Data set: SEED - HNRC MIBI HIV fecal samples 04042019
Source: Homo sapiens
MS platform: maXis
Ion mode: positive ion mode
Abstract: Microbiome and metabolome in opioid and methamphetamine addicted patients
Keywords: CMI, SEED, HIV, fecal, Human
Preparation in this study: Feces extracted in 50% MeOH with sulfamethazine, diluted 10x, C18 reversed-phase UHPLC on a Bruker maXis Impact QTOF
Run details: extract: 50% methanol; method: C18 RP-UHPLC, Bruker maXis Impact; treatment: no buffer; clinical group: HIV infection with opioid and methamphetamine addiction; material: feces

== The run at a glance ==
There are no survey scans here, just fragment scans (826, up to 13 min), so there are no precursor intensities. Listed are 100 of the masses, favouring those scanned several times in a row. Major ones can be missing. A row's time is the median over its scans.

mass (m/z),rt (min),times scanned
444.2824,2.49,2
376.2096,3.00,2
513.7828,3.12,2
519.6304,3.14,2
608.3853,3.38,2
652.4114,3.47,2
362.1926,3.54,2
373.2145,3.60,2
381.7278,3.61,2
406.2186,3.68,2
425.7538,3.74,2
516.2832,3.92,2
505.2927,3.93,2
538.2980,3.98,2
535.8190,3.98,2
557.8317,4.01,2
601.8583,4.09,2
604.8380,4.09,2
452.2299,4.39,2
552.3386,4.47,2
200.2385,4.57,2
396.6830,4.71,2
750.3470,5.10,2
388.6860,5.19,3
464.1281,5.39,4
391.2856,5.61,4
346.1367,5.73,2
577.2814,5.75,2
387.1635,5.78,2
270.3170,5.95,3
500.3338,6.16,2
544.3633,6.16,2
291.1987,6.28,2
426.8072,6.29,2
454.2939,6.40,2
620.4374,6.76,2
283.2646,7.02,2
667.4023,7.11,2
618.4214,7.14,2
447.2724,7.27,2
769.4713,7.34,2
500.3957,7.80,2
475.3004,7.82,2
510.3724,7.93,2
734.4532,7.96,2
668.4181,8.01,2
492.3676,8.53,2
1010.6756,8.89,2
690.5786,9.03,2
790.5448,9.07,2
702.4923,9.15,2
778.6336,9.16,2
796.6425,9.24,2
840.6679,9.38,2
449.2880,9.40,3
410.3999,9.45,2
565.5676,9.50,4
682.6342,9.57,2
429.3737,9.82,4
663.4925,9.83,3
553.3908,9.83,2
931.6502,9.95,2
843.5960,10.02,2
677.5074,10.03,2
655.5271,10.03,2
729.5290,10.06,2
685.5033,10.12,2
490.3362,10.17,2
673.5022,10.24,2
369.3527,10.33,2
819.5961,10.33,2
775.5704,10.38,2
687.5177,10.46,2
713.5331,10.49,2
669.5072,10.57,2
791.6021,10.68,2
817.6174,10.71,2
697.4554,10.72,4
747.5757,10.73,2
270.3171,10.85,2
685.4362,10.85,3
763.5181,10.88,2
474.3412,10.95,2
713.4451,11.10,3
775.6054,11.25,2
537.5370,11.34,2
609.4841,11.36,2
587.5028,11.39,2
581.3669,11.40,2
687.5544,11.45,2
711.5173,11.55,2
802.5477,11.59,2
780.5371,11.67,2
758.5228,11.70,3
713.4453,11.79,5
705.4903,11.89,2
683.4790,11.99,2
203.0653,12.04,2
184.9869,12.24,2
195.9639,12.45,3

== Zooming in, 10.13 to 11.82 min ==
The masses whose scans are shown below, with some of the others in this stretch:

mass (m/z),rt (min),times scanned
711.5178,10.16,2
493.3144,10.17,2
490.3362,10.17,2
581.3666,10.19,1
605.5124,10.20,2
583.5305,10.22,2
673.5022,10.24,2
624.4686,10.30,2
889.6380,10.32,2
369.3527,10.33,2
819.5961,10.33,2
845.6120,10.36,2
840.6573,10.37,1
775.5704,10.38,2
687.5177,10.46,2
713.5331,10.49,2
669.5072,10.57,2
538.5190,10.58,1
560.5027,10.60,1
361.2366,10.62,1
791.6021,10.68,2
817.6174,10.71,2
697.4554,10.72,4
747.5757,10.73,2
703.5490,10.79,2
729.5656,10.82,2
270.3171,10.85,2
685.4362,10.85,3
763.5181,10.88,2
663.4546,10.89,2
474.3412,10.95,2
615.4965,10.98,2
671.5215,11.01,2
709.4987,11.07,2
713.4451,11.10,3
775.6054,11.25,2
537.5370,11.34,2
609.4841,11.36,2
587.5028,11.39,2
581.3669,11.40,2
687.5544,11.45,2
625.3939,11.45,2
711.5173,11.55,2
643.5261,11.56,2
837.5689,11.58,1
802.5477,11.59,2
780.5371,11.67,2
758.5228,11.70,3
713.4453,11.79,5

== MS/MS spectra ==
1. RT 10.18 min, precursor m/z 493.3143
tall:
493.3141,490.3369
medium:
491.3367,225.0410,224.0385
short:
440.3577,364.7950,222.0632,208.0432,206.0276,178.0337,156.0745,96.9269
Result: The ion is C26H46NaO7+. Another ion of the same compound would help confirm this.

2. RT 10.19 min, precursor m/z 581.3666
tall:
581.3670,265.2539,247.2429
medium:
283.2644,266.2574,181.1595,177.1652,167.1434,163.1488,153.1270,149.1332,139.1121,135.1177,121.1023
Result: Fragments with one fitting formula: 163.1488 C12H19+, 149.1332 C11H17+, 135.1177 C10H15+, 121.1023 C9H13+. Formula candidates: C39H49O4+, score 0.12; C30H54NaO9+, score 0.11.

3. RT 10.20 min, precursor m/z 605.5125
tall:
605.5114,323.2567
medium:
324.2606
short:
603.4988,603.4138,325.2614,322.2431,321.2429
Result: Ion C36H70NaO5+, likely [M+Na]+ of C36H70O5; structure open. Another ion of the same compound would help confirm this.
Annotated peaks: 605.5114 C36H70NaO5+ (precursor) | 323.2567 C18H36NaO3+

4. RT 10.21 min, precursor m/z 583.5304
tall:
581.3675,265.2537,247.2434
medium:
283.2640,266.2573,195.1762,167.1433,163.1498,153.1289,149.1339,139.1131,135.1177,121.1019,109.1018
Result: Comes out with scan 3, and the two masses fit one molecule, C36H70O5, as [M+Na]+ there and [M+H]+ here. That would make the ion C36H71O5+.
Annotated peaks: 283.2640 C18H35O2+ | 265.2537 C18H33O+ | 247.2434 C18H31+ | 195.1762 C13H23O+ | 167.1433 C11H19O+ | 163.1498 C12H19+ | 153.1289 C10H17O+ | 149.1339 C11H17+ | 139.1131 C9H15O+ | 135.1177 C10H15+ | 121.1019 C9H13+ | 109.1018 C8H13+

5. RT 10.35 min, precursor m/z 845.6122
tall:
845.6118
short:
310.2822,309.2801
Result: Ion C48H86NaO10+, likely [M+Na]+ of C48H86O10; structure open. Another ion of the same compound would help confirm this.

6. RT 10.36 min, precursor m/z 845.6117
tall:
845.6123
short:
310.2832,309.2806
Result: Ion C48H86NaO10+, likely [M+Na]+ of C48H86O10; structure open. Another ion of the same compound would help confirm this.

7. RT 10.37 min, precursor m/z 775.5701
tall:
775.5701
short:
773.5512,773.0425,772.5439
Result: Best ion formula, uncertain: C44H80NaO9+. Another ion of the same compound would help confirm this.

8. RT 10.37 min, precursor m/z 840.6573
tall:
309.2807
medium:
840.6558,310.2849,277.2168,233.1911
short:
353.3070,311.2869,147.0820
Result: Comes out with scan 5, and together they fit one molecule, C48H86O10, as [M+Na]+ there and [M+NH4]+ here. So this ion is probably C48H90NO10+.
Annotated peaks: 840.6558 C48H90NO10+ (precursor) | 309.2807 C20H37O2+ | 277.2168 C18H29O2+ | 233.1911 C16H25O+
Candidates for C48H86O10 [M+NH4]+, with the chance of each: 22% CCCCCCCCC=CCCCCCCCC(=O)OCCOCCOCCOCCOCCOCCOCCOCCOc1ccc(CCCCCCCC)cc1 (in silico) | 78% none of these

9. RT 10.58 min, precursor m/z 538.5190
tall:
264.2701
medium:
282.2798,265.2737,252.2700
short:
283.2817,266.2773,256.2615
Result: Cer 18:1;O2/16:0, C34H67NO3, [M+H]+; ceramide by its class-specific fragments.
Annotated peaks: 282.2798 C18H36NO+ | 264.2701 C18H34N+ | 252.2700 C17H34N+

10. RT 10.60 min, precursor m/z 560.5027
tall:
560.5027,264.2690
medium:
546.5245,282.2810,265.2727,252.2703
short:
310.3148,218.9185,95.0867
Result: Elutes with scan 9, and the two masses fit one molecule, C34H67NO3, as [M+H]+ there and [M+Na]+ here. From this scan alone: Tentatively the lipid Cer 36:4;O2 (C36H65NO3, [M+H]+).
Annotated peaks: 560.5027 C36H66NO3+ (precursor) | 310.3148 C20H40NO+ | 282.2810 C18H36NO+ | 264.2690 C18H34N+ | 252.2703 C17H34N+

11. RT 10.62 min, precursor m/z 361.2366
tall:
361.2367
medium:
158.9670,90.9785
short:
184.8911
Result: Best ion formula, uncertain: C20H34NaO4+. This scan alone may not settle the call.

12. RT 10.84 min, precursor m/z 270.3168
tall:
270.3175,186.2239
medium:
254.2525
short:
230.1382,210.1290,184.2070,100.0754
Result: The ion is C18H40N+. This scan alone may not settle the call.
Annotated peaks: 270.3175 C18H40N+ (precursor) | 186.2239 C12H28N+ | 184.2070 C12H26N+

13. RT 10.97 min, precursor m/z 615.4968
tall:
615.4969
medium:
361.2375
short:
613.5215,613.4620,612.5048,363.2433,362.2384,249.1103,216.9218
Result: Formula candidates: C34H67N2O7+, score 0.09.

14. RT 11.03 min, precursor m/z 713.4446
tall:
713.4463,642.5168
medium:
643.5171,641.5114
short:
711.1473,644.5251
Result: Best ion formula, uncertain: C37H62N4NaO8+. This scan alone may not settle the call.

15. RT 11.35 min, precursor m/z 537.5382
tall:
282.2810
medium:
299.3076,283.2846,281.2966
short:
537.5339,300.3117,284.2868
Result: Tentatively N-[2-(hexadecanoylamino)ethyl]hexadecanamide, CCCCCCCCCCCCCCCC(=O)NCCNC(=O)CCCCCCCCCCCCCCC or a related isomer (C34H68N2O2, [M+H]+).
Annotated peaks: 537.5339 C34H69N2O2+ (precursor) | 299.3076 C18H39N2O+ | 282.2810 C18H36NO+ | 281.2966 C18H37N2+

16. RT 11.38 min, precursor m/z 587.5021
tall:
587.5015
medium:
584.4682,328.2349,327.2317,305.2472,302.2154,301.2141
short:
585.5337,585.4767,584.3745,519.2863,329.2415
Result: Best ion formula, uncertain: C36H68NaO4+.

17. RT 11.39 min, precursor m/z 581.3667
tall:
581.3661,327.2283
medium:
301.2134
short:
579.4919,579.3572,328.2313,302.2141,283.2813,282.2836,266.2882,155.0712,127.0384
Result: Best ion formula, uncertain: C30H54NaO9+. Another ion of the same compound would help confirm this.

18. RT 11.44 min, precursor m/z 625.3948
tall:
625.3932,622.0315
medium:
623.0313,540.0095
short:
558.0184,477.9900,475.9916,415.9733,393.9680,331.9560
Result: The ion is C32H58NaO10+. Another ion of the same compound would help confirm this. Some main peaks are unassigned, so the spectrum may be mixed.

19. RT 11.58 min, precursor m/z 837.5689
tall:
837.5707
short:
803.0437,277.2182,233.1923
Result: Best ion formula, uncertain: C42H81N2O14+. Another ion of the same compound would help confirm this.
Annotated peaks: 837.5707 C42H81N2O14+ (precursor) | 277.2182 C18H29O2+ | 233.1923 C16H25O+

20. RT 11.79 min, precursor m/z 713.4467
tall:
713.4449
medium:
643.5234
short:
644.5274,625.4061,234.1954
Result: Best ion formula, uncertain: C36H66NaO12+. Another ion of the same compound would help confirm this.

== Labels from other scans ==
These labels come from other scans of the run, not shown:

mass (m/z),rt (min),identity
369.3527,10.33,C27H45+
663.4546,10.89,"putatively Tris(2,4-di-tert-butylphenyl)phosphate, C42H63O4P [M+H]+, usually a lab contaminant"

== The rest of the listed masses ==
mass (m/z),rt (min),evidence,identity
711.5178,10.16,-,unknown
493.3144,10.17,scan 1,probably C26H46NaO7+
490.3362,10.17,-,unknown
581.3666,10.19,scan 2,unknown
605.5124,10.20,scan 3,probably C36H70O5 [M+Na]+
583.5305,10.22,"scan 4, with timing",probably [M+H]+ of the molecule that gives 605.5124 (C36H70O5)
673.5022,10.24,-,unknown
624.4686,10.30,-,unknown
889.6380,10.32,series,"probably a PEG-type polymer or detergent, in a series 44.026 Da apart in neutral mass"
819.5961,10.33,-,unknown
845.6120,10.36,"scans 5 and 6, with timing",probably [M+Na]+ of the molecule that gives 840.6573 (C48H86O10)
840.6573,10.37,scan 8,probably C48H86O10 [M+NH4]+
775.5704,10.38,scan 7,tentatively C44H80NaO9+
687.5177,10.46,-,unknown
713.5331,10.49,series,"probably a PEG-type polymer or detergent, in a series 44.026 Da apart in neutral mass"
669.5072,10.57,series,"probably a PEG-type polymer or detergent, in a series 44.026 Da apart in neutral mass"
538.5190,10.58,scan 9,"Cer 18:1;O2/16:0, C34H67NO3 [M+H]+"
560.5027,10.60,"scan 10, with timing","tentatively Cer 36:4;O2, C36H65NO3 [M+H]+, though it may just be [M+Na]+ of the molecule that gives 538.5190 (Cer 18:1;O2/16:0)"
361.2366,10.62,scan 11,tentatively C20H34NaO4+
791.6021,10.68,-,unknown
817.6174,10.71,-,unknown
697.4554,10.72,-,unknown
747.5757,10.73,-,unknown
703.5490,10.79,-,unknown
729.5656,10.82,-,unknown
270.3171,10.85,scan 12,probably C18H40N+
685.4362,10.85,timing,"probably [M+Na]+ of the molecule that gives 663.4546 (putatively Tris(2,4-di-tert-butylphenyl)phosphate), usually a lab contaminant"
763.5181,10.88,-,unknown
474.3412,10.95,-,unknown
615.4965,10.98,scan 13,unknown
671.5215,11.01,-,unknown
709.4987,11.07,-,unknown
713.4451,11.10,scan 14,tentatively C37H62N4NaO8+
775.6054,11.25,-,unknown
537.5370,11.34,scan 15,"tentatively N-[2-(hexadecanoylamino)ethyl]hexadecanamide or an isomer, C34H68N2O2 [M+H]+, usually a lab contaminant"
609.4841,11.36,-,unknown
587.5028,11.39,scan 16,tentatively C36H68NaO4+
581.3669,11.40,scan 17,tentatively C30H54NaO9+
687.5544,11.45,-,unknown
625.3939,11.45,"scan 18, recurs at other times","probably C32H58NaO10+ (the spectrum may be mixed) (perhaps background, or a peak's tail)"
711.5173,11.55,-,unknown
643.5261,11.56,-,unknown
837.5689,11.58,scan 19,tentatively C42H81N2O14+
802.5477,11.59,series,"probably a PEG-type polymer or detergent, in a series 44.026 Da apart in neutral mass"
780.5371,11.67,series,"probably a PEG-type polymer or detergent, in a series 44.026 Da apart in neutral mass"
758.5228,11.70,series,"probably a PEG-type polymer or detergent, in a series 44.026 Da apart in neutral mass"
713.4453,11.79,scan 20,tentatively C36H66NaO12+

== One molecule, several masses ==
- At 10.20 min, 2 masses probably come from one molecule, C36H70O5: 605.5124 [M+Na]+ and 583.5305 [M+H]+.
- At 10.37 min, 2 masses probably come from one molecule, C48H86O10: 840.6573 [M+NH4]+ and 845.6120 [M+Na]+.
- At 10.89 min, 2 masses probably come from one molecule, putatively Tris(2,4-di-tert-butylphenyl)phosphate (C42H63O4P), usually a lab contaminant: 663.4546 [M+H]+ and 685.4362 [M+Na]+.